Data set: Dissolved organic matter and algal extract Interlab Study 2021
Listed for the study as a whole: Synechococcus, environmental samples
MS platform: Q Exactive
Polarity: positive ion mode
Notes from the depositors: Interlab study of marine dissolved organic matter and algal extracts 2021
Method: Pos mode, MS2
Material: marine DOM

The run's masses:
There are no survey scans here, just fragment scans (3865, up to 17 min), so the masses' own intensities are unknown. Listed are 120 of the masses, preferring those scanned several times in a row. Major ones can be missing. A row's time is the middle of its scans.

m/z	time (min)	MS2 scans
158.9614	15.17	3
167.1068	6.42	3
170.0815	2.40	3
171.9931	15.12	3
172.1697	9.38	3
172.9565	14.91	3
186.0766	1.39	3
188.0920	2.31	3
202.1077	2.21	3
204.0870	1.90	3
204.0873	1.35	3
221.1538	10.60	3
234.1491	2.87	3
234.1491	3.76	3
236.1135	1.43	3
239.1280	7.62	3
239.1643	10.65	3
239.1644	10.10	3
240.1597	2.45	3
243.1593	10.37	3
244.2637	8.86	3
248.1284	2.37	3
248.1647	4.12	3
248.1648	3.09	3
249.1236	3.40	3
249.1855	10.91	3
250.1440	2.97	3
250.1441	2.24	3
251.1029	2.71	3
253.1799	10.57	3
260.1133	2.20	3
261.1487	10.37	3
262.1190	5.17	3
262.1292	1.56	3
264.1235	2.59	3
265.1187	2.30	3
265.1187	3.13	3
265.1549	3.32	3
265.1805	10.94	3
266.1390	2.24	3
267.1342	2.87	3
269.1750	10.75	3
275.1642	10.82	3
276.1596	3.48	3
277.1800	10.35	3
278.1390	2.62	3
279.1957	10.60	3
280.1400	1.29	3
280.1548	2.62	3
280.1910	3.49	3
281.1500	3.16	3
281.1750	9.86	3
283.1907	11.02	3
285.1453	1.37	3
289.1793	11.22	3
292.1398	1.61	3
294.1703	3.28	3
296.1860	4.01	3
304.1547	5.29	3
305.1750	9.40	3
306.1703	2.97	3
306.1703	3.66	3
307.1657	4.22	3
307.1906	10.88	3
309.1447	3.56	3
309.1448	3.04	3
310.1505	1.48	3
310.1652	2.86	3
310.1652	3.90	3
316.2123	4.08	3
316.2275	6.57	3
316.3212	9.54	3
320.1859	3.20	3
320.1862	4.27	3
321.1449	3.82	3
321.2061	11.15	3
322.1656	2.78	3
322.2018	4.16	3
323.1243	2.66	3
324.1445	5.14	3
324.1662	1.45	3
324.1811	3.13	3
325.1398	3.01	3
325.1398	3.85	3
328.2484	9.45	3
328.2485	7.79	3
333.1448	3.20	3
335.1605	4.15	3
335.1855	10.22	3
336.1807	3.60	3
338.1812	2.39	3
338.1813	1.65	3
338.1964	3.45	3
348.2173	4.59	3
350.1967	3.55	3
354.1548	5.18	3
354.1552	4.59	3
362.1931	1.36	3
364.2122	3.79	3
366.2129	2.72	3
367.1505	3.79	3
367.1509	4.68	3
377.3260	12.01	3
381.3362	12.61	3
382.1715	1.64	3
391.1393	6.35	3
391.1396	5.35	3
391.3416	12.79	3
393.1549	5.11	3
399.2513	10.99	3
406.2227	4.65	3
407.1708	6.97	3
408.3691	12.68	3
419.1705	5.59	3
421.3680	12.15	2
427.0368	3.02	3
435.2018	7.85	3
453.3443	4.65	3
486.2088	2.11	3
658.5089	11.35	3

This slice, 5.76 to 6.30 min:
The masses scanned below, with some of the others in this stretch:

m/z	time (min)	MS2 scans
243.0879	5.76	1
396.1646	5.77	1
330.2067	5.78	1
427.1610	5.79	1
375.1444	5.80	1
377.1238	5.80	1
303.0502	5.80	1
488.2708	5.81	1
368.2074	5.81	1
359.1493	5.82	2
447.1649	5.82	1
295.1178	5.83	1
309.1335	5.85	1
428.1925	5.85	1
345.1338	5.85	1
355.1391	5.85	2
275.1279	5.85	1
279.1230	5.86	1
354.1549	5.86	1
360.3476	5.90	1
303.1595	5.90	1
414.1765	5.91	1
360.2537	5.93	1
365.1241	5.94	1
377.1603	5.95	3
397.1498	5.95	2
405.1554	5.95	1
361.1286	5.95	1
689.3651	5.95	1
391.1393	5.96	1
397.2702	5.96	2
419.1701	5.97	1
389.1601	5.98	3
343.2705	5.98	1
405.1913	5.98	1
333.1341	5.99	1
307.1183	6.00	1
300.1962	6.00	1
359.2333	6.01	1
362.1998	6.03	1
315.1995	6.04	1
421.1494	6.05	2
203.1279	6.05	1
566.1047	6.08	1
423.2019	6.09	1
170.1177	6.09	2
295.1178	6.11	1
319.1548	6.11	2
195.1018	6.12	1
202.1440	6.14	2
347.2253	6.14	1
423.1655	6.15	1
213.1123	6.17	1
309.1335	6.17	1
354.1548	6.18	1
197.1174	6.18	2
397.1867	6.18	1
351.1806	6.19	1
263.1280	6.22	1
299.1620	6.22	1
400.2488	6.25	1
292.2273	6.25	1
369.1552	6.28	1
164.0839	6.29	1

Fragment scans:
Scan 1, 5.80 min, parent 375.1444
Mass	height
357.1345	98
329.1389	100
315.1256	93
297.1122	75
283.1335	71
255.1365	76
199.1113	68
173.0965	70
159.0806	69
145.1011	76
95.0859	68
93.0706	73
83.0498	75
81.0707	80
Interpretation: C20H23O7+; most likely C20H22O7 as [M+H]+. No structure assigned. (p = 0.94).
Peaks: 81.0707 = C6H9+ | 83.0498 = C5H7O+ | 93.0706 = C7H9+ | 95.0859 = C7H11+ | 145.1011 = C11H13+ | 159.0806 = C11H11O+ | 173.0965 = C12H13O+ | 283.1335 = C18H19O3+ loss of C2H4O4 | 297.1122 = C18H17O4+ loss of C2H6O3 | 315.1256 = C18H19O5+ loss of C2H4O2 | 329.1389 = C19H21O5+ loss of CH2O2 | 357.1345 = C20H21O6+ loss of H2O

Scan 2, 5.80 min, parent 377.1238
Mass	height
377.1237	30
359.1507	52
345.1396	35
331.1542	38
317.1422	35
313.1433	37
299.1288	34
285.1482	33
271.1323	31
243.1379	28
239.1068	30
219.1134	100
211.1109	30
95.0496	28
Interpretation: Ion formula probably C19H21O8+. May be an in-source fragment. (p = 0.85).
Peaks: 95.0496 = C6H7O+ | 239.1068 = C16H15O2+ | 243.1379 = C16H19O2+ | 271.1323 = C17H19O3+ | 299.1288 = C18H19O4+ loss of CH2O4 | 377.1237 = precursor

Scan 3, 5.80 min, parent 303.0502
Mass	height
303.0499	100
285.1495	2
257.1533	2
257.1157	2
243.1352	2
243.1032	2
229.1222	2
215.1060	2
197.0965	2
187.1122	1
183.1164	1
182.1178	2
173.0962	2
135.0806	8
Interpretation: Unassigned.

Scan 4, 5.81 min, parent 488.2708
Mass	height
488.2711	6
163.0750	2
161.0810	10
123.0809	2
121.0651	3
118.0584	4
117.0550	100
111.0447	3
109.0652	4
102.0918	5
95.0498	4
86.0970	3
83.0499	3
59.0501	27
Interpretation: C20H42NO12+; most likely C20H38O12 as [M+NH4]+. No structure assigned. (p = 0.88). Likely class: Carboxylic acids and derivatives.
Peaks: 59.0501 = C3H7O+ | 117.0550 = C5H9O3+ | 161.0810 = C7H13O4+ | 488.2711 = precursor
Structure candidates for C20H38O12 [M+NH4]+, most likely first: COC(=O)COCCOCCOCCOCCOCCOCCOCCOCC(=O)OC: 0.46 | O=C(O)CCOCCOCCOCCOCCOCCOCCOCCOCCC(=O)O: 0.08 | none of these: 0.46

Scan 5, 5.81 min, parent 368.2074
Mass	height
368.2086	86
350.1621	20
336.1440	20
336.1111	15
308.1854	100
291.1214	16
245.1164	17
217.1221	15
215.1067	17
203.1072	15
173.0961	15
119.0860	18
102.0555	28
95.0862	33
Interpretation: Ion formula probably C19H30NO6+. (p = 0.72).
Peaks: 95.0862 = C7H11+ | 102.0555 = C4H8NO2+ | 119.0860 = C9H11+ | 173.0961 = C12H13O+ | 203.1072 = C13H15O2+ | 217.1221 = C14H17O2+ | 308.1854 = C17H26NO4+ loss of C2H4O2 | 368.2086 = precursor

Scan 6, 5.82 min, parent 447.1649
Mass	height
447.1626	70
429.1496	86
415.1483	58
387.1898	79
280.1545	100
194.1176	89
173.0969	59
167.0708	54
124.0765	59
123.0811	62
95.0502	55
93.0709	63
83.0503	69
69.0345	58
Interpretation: C23H27O9+; most likely C23H26O9 as [M+H]+. No structure assigned. (p = 0.82).
Peaks: 69.0345 = C4H5O+ | 83.0503 = C5H7O+ | 93.0709 = C7H9+ | 95.0502 = C6H7O+ | 167.0708 = C9H11O3+ | 173.0969 = C12H13O+ | 447.1626 = precursor

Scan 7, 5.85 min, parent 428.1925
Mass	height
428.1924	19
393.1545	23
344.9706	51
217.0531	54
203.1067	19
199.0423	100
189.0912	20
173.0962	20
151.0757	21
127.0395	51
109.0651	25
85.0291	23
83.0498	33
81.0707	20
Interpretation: Probably not a sample metabolite as such: calcium adduct ion, CaC17H35NO7Na+. (p = 0.57)

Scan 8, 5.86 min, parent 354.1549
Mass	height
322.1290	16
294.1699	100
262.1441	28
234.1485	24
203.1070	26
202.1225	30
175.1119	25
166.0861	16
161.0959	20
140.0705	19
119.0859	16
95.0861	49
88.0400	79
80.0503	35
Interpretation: The ion is C17H24NO7+. (p = 0.97).
Peaks: 80.0503 = C5H6N+ | 88.0400 = C3H6NO2+ | 95.0861 = C7H11+ | 119.0859 = C9H11+ | 140.0705 = C7H10NO2+ | 161.0959 = C11H13O+ | 166.0861 = C9H12NO2+ | 175.1119 = C12H15O+ | 202.1225 = C13H16NO+ | 203.1070 = C13H15O2+ | 234.1485 = C14H20NO2+ | 262.1441 = C15H20NO3+ loss of C2H4O4 | 322.1290 = C16H20NO6+ loss of CH4O

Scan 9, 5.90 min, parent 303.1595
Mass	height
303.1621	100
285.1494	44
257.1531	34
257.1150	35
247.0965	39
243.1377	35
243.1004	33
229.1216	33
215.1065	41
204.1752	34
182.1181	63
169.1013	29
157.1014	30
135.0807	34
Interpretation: The ion is C18H23O4+. (p = 0.99).
Peaks: 135.0807 = C9H11O+ | 157.1014 = C12H13+ | 169.1013 = C13H13+ | 215.1065 = C14H15O2+ loss of C4H8O2 | 243.1377 = C16H19O2+ loss of C2H4O2 | 247.0965 = C14H15O4+ loss of C4H8 | 257.1531 = C17H21O2+ loss of CH2O2 | 285.1494 = C18H21O3+ loss of H2O | 303.1621 = precursor

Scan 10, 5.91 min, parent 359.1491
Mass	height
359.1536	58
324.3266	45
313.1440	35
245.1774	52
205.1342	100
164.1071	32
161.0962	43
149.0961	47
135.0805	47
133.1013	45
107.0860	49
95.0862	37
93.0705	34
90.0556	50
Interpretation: C20H23O6+; most likely C20H22O6 as [M+H]+. No structure assigned. (p = 0.76).
Peaks: 93.0705 = C7H9+ | 95.0862 = C7H11+ | 107.0860 = C8H11+ | 135.0805 = C9H11O+ | 149.0961 = C10H13O+ | 161.0962 = C11H13O+ | 313.1440 = C19H21O4+ loss of CH2O2 | 359.1536 = precursor

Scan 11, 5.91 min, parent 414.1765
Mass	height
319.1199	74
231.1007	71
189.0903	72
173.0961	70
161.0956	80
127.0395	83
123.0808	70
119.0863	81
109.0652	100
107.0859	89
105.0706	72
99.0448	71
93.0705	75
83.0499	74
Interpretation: C19H28NO9+; most likely C19H24O9 as [M+NH4]+. No structure assigned. (p = 0.99).
Peaks: 83.0499 = C5H7O+ | 93.0705 = C7H9+ | 99.0448 = C5H7O2+ | 105.0706 = C8H9+ | 107.0859 = C8H11+ | 109.0652 = C7H9O+ | 119.0863 = C9H11+ | 127.0395 = C6H7O3+ | 173.0961 = C12H13O+ | 319.1199 = C17H19O6+

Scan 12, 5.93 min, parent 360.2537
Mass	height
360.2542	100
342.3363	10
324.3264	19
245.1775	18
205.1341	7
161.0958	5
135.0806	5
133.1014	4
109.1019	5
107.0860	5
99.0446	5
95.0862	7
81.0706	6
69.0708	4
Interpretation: Ion formula probably C22H34NO3+. (p = 0.88).
Peaks: 69.0708 = C5H9+ | 81.0706 = C6H9+ | 95.0862 = C7H11+ | 99.0446 = C5H7O2+ | 107.0860 = C8H11+ | 109.1019 = C8H13+ | 135.0806 = C9H11O+ | 161.0958 = C11H13O+ | 245.1775 = C16H23NO+• | 360.2542 = precursor

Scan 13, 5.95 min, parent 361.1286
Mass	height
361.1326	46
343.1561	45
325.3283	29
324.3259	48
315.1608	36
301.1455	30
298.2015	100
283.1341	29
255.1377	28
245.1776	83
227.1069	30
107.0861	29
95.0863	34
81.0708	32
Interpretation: Ion formula probably C19H21O7+. This scan alone may not settle the call. (p = 0.75).
Peaks: 81.0708 = C6H9+ | 95.0863 = C7H11+ | 107.0861 = C8H11+ | 227.1069 = C15H15O2+ | 255.1377 = C17H19O2+ | 283.1341 = C18H19O3+ loss of CH2O4 | 361.1326 = precursor

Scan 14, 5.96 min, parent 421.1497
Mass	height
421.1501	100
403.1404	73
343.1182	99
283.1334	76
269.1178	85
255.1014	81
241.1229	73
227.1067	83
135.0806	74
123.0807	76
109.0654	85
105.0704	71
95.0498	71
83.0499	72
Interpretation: C21H25O9+; most likely C21H24O9 as [M+H]+. No structure assigned. (p = 0.86).
Peaks: 83.0499 = C5H7O+ | 95.0498 = C6H7O+ | 105.0704 = C8H9+ | 109.0654 = C7H9O+ | 135.0806 = C9H11O+ | 227.1067 = C15H15O2+ | 241.1229 = C16H17O2+ | 255.1014 = C16H15O3+ | 269.1178 = C17H17O3+ | 283.1334 = C18H19O3+ | 343.1182 = C19H19O6+ loss of C2H6O3 | 403.1404 = C21H23O8+ loss of H2O | 421.1501 = precursor

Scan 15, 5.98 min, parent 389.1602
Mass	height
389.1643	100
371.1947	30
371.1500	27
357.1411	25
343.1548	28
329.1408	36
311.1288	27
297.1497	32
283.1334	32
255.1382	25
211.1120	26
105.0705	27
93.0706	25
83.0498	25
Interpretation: C21H25O7+; most likely C21H24O7 as [M+H]+. No structure assigned. (p = 0.84).
Peaks: 83.0498 = C5H7O+ | 93.0706 = C7H9+ | 105.0705 = C8H9+ | 211.1120 = C15H15O+ | 255.1382 = C17H19O2+ | 283.1334 = C18H19O3+ | 297.1497 = C19H21O3+ loss of C2H4O4 | 311.1288 = C19H19O4+ loss of C2H6O3 | 329.1408 = C19H21O5+ loss of C2H4O2 | 343.1548 = C20H23O5+ loss of CH2O2 | 371.1500 = C21H23O6+ loss of H2O | 389.1643 = precursor

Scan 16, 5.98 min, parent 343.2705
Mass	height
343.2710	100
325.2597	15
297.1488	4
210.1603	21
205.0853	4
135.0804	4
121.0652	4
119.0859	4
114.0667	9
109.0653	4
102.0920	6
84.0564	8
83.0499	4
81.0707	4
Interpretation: Mass differences fit H2O to 325.2597. Candidate ion formulas, none certain: C17H35N4O3+, score 0.88. If right, neutral C17H34N4O3, [M+H]+. Assuming C17H35N4O3+: fragment formulas: 325.2597 C17H33N4O2+, 210.1603 C11H20N3O+, 135.0804 C9H11O+, 121.0652 C8H9O+, 119.0859 C9H11+, 114.0667 C4H8N3O+, 109.0653 C7H9O+, 102.0920 C5H12NO+, 84.0564 C3H6N3+, 83.0499 C5H7O+, 81.0707 C6H9+.

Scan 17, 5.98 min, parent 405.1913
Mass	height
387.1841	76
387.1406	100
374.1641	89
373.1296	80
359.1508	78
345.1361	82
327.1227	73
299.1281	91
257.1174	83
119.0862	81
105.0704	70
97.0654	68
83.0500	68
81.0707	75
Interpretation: C22H29O7+; most likely C22H28O7 as [M+H]+. No structure assigned. (p = 0.97).
Peaks: 81.0707 = C6H9+ | 83.0500 = C5H7O+ | 97.0654 = C6H9O+ | 105.0704 = C8H9+ | 119.0862 = C9H11+ | 257.1174 = C16H17O3+ | 299.1281 = C18H19O4+ | 327.1227 = C19H19O5+ | 345.1361 = C19H21O6+ loss of C3H8O | 359.1508 = C20H23O6+ loss of C2H6O

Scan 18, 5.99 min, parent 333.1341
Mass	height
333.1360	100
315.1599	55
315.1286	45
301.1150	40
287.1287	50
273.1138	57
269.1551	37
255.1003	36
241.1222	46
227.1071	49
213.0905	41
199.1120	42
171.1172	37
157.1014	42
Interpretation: The ion is C18H21O6+. (p = 1.00).
Peaks: 157.1014 = C12H13+ | 171.1172 = C13H15+ | 199.1120 = C14H15O+ | 227.1071 = C15H15O2+ | 241.1222 = C16H17O2+ loss of C2H4O4 | 273.1138 = C16H17O4+ loss of C2H4O2 | 287.1287 = C17H19O4+ loss of CH2O2 | 333.1360 = precursor

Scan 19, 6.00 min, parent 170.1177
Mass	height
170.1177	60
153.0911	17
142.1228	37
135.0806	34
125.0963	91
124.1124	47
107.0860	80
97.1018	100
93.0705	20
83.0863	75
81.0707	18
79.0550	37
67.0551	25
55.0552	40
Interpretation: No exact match. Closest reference: Azelaic acid, O=C(O)CCCCCCCC(=O)O ([M+H-H2O]+ 171.1016), shifted by -0.9840 (+HN -O). 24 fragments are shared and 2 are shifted. That gives C9H16NO2+. The scaffold is a hypothesis.
Peaks: 55.0552 = C4H7+ | 67.0551 = C5H7+ | 79.0550 = C6H7+ loss of C3H9NO2 | 81.0707 = C6H9+ loss of C3H7NO2 | 83.0863 = C6H11+ loss of C3H5NO2 | 93.0705 = C7H9+ loss of C2H7NO2 | 97.1018 = C7H13+ loss of C2H3NO2 | 107.0860 = C8H11+ loss of CH5NO2 | 124.1124 = C8H14N+ loss of CH2O2 | 125.0963 = C8H13O+ loss of CH3NO | 135.0806 = C9H11O+ loss of H2O + NH3 | 153.0911 = C9H13O2+ loss of NH3 | 170.1177 = precursor

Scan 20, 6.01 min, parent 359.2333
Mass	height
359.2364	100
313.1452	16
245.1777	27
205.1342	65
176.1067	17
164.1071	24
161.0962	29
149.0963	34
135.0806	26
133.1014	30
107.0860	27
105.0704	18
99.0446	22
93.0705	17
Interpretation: C21H31N2O3+; most likely C21H30N2O3 as [M+H]+. No structure assigned. (p = 0.77).
Peaks: 93.0705 = C7H9+ | 99.0446 = C5H7O2+ | 105.0704 = C8H9+ | 107.0860 = C8H11+ | 135.0806 = C9H11O+ | 149.0963 = C10H13O+ | 161.0962 = C11H13O+ | 164.1071 = C10H14NO+ | 176.1067 = C11H14NO+ | 205.1342 = C12H17N2O+ | 245.1777 = C16H23NO+• | 359.2364 = precursor

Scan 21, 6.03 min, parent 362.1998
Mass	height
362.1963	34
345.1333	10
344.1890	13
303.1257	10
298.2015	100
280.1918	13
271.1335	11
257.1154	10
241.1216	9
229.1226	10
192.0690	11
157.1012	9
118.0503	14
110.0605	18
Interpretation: Mass differences fit H2O to 344.1890. Candidate ion formulas, none certain: C17H32NO5S+, score 0.52. If right, neutral C17H31NO5S, [M+H]+. Assuming C17H32NO5S+: fragments: 344.1890 C17H30NO4S+, 303.1257 C14H23O5S+, 298.2015 C16H28NO4+, 280.1918 C16H26NO3+, 229.1226 C15H17O2+, 192.0690 C7H14NO3S+, 157.1012 C12H13+, 118.0503 C4H8NO3+, 110.0605 C6H8NO+.

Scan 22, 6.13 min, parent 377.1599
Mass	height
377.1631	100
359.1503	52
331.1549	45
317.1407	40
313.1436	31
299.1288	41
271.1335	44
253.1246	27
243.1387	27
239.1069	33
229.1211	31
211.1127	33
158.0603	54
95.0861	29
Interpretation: C20H25O7+; most likely C20H24O7 as [M+H]+. No structure assigned. (p = 0.88).
Peaks: 95.0861 = C7H11+ | 211.1127 = C15H15O+ | 239.1069 = C16H15O2+ | 243.1387 = C16H19O2+ | 253.1246 = C17H17O2+ | 271.1335 = C17H19O3+ | 299.1288 = C18H19O4+ loss of C2H6O3 | 313.1436 = C19H21O4+ loss of CH2O2 + H2O | 317.1407 = C18H21O5+ loss of C2H4O2 | 331.1549 = C19H23O5+ loss of CH2O2 | 359.1503 = C20H23O6+ loss of H2O | 377.1631 = precursor

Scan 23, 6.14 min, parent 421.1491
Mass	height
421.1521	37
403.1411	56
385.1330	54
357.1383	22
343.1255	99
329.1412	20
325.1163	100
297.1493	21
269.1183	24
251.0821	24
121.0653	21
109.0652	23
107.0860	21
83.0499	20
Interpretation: C21H25O9+; most likely C21H24O9 as [M+H]+. No structure assigned. (p = 0.84).
Peaks: 83.0499 = C5H7O+ | 107.0860 = C8H11+ | 109.0652 = C7H9O+ | 121.0653 = C8H9O+ | 269.1183 = C17H17O3+ | 297.1493 = C19H21O3+ | 329.1412 = C19H21O5+ loss of C2H4O4 | 403.1411 = C21H23O8+ loss of H2O | 421.1521 = precursor

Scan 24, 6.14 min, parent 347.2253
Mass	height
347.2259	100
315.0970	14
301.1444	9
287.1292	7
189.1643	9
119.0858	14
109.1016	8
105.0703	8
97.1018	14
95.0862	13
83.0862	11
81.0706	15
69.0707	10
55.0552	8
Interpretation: Fragments with one fitting formula: 119.0858 C9H11+, 109.1016 C8H13+, 105.0703 C8H9+, 97.1018 C7H13+, 95.0862 C7H11+, 83.0862 C6H11+, 81.0706 C6H9+, 69.0707 C5H9+, 55.0552 C4H7+. Candidate ion formulas, none certain: C18H35O4S+, score 0.17.

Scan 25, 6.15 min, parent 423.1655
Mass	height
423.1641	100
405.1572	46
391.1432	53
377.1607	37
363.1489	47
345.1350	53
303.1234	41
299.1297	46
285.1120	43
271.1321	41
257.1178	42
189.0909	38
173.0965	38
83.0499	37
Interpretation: Ion formula probably C21H27O9+. (p = 0.90).
Peaks: 83.0499 = C5H7O+ | 173.0965 = C12H13O+ | 189.0909 = C12H13O2+ | 257.1178 = C16H17O3+ | 285.1120 = C17H17O4+ | 299.1297 = C18H19O4+ | 303.1234 = C17H19O5+ | 345.1350 = C19H21O6+ loss of C2H6O3 | 377.1607 = C20H25O7+ loss of CH2O2 | 405.1572 = C21H25O8+ loss of H2O | 423.1641 = precursor

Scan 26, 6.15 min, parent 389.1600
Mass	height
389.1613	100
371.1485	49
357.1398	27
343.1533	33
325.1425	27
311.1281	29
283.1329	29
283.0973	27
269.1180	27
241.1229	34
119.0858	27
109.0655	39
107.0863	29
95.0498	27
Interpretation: The ion is C21H25O7+. (p = 0.99).
Peaks: 95.0498 = C6H7O+ | 107.0863 = C8H11+ | 109.0655 = C7H9O+ | 119.0858 = C9H11+ | 241.1229 = C16H17O2+ | 269.1180 = C17H17O3+ | 283.0973 = C17H15O4+ | 283.1329 = C18H19O3+ | 311.1281 = C19H19O4+ loss of C2H6O3 | 343.1533 = C20H23O5+ loss of CH2O2 | 371.1485 = C21H23O6+ loss of H2O | 389.1613 = precursor
Structure candidates for C21H24O7 [M+H]+, most likely first: 11,12-Epoxypukalide, C=C(C)C1CCC23OC2C(CC2(C)OC2c2cc(C(=O)OC)c(o2)C1)OC3=O: 0.15 | Basiliolide B, C=CC1(C)CCC2C(C)(C(=O)OC)C3C=C4C=C(OC)OC(=O)C1C42OC3=O: 0.06 | pambanolide A, C=C(C)C1CC=C2C(=O)OC3CC4(C)OC5=C(C(=O)OC)C(O)(C1)OC5C4C23: 0.06 | COC1C=C(C2CC34C(O2)OC(CC25COC(=O)C2CC=CC53)C4C)C(=O)O1: 0.04 | none of these: 0.69

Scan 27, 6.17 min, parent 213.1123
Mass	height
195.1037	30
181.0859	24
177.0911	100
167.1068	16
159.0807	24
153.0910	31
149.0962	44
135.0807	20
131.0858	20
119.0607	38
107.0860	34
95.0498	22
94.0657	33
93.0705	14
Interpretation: C11H17O4+; most likely C11H16O4 as [M+H]+. No structure assigned. (p = 0.87).
Peaks: 93.0705 = C7H9+ | 95.0498 = C6H7O+ | 107.0860 = C8H11+ | 131.0858 = C10H11+ | 135.0807 = C9H11O+ loss of C2H6O3 | 149.0962 = C10H13O+ loss of CH2O2 + H2O | 153.0910 = C9H13O2+ loss of C2H4O2 | 159.0807 = C11H11O+ loss of 3 H2O | 167.1068 = C10H15O2+ loss of CH2O2 | 177.0911 = C11H13O2+ loss of 2 H2O | 181.0859 = C10H13O3+ loss of CH4O

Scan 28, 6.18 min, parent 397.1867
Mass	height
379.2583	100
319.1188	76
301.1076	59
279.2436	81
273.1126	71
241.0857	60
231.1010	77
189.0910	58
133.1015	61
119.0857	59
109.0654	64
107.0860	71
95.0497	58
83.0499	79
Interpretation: C20H29O8+; most likely C20H28O8 as [M+H]+. No structure assigned. (p = 0.88).
Peaks: 83.0499 = C5H7O+ | 95.0497 = C6H7O+ | 107.0860 = C8H11+ | 109.0654 = C7H9O+ | 119.0857 = C9H11+ | 189.0910 = C12H13O2+ | 301.1076 = C17H17O5+ | 319.1188 = C17H19O6+

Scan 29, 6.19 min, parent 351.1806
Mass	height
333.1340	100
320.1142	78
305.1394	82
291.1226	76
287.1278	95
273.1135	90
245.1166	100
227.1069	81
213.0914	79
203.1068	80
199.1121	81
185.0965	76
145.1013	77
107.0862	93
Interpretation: C19H27O6+; most likely C19H26O6 as [M+H]+. No structure assigned. (p = 0.84).
Peaks: 107.0862 = C8H11+ | 145.1013 = C11H13+ | 185.0965 = C13H13O+ | 199.1121 = C14H15O+ | 203.1068 = C13H15O2+ | 273.1135 = C16H17O4+ | 287.1278 = C17H19O4+ | 291.1226 = C16H19O5+ loss of C3H8O | 305.1394 = C17H21O5+ loss of C2H6O

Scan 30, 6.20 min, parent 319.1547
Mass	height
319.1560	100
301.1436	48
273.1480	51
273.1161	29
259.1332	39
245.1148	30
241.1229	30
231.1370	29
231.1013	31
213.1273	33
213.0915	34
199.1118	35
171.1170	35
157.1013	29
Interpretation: The ion is C18H23O5+. (p = 1.00).
Peaks: 157.1013 = C12H13+ | 171.1170 = C13H15+ | 199.1118 = C14H15O+ | 213.0915 = C14H13O2+ | 213.1273 = C15H17O+ | 231.1013 = C14H15O3+ loss of C4H8O2 | 241.1229 = C16H17O2+ loss of C2H6O3 | 259.1332 = C16H19O3+ loss of C2H4O2 | 273.1480 = C17H21O3+ loss of CH2O2 | 301.1436 = C18H21O4+ loss of H2O | 319.1560 = precursor

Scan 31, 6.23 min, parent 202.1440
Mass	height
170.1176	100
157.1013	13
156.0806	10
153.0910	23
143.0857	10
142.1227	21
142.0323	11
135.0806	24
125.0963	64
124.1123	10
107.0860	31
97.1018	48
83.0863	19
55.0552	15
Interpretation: C10H20NO3+; most likely C10H19NO3 as [M+H]+. No structure assigned. (p = 0.95). Likely class: Fatty Acyls.
Peaks: 55.0552 = C4H7+ | 83.0863 = C6H11+ | 97.1018 = C7H13+ | 107.0860 = C8H11+ | 124.1123 = C8H14N+ loss of C2H6O3 | 125.0963 = C8H13O+ loss of C2H7NO2 | 135.0806 = C9H11O+ | 142.1227 = C8H16NO+ loss of C2H4O2 | 153.0910 = C9H13O2+ | 170.1176 = C9H16NO2+ loss of CH4O
Structure candidates for C10H19NO3 [M+H]+, most likely first: methyl 9-amino-9-oxononanoate, COC(=O)CCCCCCCC(N)=O: 0.42 | 10-amino-10-oxodecanoic acid, NC(=O)CCCCCCCCC(=O)O: 0.03 | 8-amino-3,6-dimethyl-8-oxooctanoic acid, CC(CCC(C)CC(=O)O)CC(N)=O: 0.03 | none of these: 0.52

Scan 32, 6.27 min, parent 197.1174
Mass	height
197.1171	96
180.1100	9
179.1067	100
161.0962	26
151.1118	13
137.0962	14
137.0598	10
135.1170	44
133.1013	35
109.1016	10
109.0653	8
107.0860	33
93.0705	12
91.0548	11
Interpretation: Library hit: Loliolide; C11H16O3; [M+H]+; CC1(C)CC(O)CC2(C)OC(=O)C=C12. No standard was run, so an isomer is possible.
Peaks: 91.0548 = C7H7+ | 93.0705 = C7H9+ | 107.0860 = C8H11+ loss of C3H6O3 | 109.0653 = C7H9O+ loss of C4H8O2 | 109.1016 = C8H13+ loss of C3H4O3 | 135.1170 = C10H15+ loss of CH2O3 | 137.0598 = C8H9O2+ loss of C3H8O | 137.0962 = C9H13O+ loss of C2H4O2 | 151.1118 = C10H15O+ loss of CH2O2 | 161.0962 = C11H13O+ loss of 2 H2O | 179.1067 = C11H15O2+ loss of H2O | 197.1171 = precursor

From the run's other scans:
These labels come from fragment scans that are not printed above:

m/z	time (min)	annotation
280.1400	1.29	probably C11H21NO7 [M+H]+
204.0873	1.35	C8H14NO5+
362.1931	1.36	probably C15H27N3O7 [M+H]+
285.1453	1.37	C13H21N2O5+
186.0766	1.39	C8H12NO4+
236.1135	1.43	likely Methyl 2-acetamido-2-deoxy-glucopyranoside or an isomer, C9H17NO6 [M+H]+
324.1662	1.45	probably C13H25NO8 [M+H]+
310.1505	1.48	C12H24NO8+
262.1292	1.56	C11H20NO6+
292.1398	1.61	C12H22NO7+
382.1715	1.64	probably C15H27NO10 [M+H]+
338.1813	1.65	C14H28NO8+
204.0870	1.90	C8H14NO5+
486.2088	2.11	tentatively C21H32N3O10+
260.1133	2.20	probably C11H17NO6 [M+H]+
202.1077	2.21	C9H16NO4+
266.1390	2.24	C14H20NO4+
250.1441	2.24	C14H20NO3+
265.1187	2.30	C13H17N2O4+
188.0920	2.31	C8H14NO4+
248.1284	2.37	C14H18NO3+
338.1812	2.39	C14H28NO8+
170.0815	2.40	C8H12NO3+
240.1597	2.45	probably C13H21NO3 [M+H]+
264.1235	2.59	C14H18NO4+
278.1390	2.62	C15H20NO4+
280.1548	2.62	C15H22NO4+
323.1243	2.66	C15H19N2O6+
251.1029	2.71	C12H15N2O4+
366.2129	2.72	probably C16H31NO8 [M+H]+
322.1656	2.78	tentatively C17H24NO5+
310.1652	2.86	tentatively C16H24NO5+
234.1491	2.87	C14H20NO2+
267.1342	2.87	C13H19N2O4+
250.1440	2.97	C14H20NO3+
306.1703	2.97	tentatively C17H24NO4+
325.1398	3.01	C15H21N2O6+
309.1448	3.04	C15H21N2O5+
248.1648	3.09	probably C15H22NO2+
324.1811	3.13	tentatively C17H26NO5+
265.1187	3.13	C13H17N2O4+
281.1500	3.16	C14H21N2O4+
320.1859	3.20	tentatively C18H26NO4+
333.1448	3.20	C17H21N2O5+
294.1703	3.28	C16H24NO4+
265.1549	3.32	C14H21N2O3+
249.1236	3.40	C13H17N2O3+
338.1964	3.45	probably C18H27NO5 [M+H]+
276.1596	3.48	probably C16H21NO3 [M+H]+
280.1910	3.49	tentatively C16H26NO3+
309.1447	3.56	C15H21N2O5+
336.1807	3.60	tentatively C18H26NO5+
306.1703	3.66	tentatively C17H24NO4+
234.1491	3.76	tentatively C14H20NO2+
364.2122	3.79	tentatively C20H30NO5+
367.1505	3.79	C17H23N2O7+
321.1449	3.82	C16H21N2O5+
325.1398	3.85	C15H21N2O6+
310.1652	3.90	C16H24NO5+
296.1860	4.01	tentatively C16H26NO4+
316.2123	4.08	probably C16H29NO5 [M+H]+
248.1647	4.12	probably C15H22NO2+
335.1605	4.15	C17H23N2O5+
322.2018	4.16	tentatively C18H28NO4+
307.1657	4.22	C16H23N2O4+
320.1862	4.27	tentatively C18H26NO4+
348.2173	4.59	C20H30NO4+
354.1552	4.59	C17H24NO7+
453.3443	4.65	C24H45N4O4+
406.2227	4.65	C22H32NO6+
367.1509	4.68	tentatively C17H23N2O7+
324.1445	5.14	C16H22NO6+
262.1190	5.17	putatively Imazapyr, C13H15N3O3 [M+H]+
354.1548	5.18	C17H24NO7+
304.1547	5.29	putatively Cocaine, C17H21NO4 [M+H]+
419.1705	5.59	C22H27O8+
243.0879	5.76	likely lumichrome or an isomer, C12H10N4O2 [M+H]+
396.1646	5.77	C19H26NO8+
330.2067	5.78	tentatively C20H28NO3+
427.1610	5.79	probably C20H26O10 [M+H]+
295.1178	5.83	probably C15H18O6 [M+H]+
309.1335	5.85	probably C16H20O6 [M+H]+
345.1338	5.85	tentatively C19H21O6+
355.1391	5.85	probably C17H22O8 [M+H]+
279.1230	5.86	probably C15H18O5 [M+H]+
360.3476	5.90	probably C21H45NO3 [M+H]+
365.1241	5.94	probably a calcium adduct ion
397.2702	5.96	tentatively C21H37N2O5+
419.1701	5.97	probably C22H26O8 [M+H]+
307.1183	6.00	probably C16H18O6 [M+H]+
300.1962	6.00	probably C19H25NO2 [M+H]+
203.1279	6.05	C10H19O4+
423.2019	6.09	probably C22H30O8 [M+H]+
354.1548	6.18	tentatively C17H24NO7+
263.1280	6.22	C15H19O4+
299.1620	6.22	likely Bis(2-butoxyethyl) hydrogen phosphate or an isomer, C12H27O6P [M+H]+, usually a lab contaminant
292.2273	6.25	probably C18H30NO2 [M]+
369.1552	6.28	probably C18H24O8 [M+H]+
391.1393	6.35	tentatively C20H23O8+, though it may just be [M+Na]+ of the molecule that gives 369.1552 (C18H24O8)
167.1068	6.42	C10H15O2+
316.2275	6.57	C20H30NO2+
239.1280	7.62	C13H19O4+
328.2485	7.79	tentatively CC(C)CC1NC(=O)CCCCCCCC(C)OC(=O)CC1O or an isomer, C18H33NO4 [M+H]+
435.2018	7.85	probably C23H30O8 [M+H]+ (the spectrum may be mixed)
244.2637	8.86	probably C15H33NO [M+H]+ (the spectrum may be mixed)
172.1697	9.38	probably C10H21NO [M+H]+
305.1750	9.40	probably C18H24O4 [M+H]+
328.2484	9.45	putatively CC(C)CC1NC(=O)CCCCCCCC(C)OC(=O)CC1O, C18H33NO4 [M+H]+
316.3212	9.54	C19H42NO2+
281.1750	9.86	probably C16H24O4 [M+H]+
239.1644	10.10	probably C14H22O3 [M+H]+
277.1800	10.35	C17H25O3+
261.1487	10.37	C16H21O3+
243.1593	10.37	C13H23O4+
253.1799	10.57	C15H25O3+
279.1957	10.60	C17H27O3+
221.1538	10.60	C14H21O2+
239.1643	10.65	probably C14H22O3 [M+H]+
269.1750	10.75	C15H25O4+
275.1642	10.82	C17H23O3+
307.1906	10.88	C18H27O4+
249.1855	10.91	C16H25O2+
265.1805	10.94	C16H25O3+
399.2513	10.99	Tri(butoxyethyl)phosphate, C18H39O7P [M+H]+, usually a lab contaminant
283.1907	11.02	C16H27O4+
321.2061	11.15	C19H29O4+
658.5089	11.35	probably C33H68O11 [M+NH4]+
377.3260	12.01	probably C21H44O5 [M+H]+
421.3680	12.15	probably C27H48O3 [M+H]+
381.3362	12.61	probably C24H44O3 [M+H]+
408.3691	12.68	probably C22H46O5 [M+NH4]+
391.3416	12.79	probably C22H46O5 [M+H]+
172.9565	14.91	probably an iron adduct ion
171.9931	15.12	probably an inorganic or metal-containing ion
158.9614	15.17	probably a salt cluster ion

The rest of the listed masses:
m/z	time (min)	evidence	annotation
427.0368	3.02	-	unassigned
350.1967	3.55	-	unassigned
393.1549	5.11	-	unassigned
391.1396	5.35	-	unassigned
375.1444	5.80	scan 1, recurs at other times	probably C20H22O7 [M+H]+ (perhaps background, or a peak's tail)
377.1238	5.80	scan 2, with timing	tentatively C19H21O8+, though it may just be [M+Na]+ of the molecule that gives 355.1391 (C17H22O8)
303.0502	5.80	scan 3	unassigned
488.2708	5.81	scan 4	probably C20H38O12 [M+NH4]+
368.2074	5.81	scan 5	tentatively C19H30NO6+
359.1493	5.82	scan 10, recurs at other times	probably C20H22O6 [M+H]+ (perhaps background, or a peak's tail)
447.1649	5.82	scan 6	probably C23H26O9 [M+H]+
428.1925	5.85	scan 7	probably a calcium adduct ion
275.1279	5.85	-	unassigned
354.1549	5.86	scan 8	C17H24NO7+
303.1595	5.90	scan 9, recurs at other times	C18H23O4+ (perhaps background, or a peak's tail)
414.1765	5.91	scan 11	probably C19H24O9 [M+NH4]+
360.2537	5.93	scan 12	tentatively C22H34NO3+
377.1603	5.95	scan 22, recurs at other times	probably C20H24O7 [M+H]+ (perhaps background, or a peak's tail)
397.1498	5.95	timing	probably [M+H]+ of the molecule that gives 414.1765 (C19H24O9)
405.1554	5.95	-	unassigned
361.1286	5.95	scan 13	tentatively C19H21O7+
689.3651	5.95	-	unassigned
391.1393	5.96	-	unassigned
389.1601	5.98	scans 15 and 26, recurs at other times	probably C21H24O7 [M+H]+ (perhaps background, or a peak's tail)
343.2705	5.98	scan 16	unassigned
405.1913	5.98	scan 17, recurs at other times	probably C22H28O7 [M+H]+ (perhaps background, or a peak's tail)
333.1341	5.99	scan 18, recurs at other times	C18H21O6+ (perhaps background, or a peak's tail)
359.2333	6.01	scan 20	probably C21H30N2O3 [M+H]+
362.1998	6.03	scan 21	unassigned
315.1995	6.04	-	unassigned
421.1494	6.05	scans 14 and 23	probably C21H24O9 [M+H]+
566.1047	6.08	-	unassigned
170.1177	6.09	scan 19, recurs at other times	C9H16NO2+ (perhaps background, or a peak's tail)
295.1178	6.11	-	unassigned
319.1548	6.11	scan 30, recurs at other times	C18H23O5+ (perhaps background, or a peak's tail)
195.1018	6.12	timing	probably [M+H-H2O]+ of the molecule that gives 213.1123 (C11H16O4)
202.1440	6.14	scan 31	probably C10H19NO3 [M+H]+
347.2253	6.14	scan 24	unassigned
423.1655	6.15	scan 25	tentatively C21H27O9+
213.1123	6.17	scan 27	probably C11H16O4 [M+H]+
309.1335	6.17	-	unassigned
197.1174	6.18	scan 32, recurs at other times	putatively Loliolide, C11H16O3 [M+H]+ (perhaps background, or a peak's tail)
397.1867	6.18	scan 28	probably C20H28O8 [M+H]+
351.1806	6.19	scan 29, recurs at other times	probably C19H26O6 [M+H]+ (perhaps background, or a peak's tail)
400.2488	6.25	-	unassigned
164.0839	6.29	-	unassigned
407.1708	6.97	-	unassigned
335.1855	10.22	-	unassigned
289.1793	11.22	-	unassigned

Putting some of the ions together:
- At 5.91 min, 2 masses probably come from one molecule, C19H24O9: 414.1765 [M+NH4]+ and 397.1498 [M+H]+.
- At 6.17 min, 2 masses probably come from one molecule, C11H16O4: 213.1123 [M+H]+ and 195.1018 [M+H-H2O]+.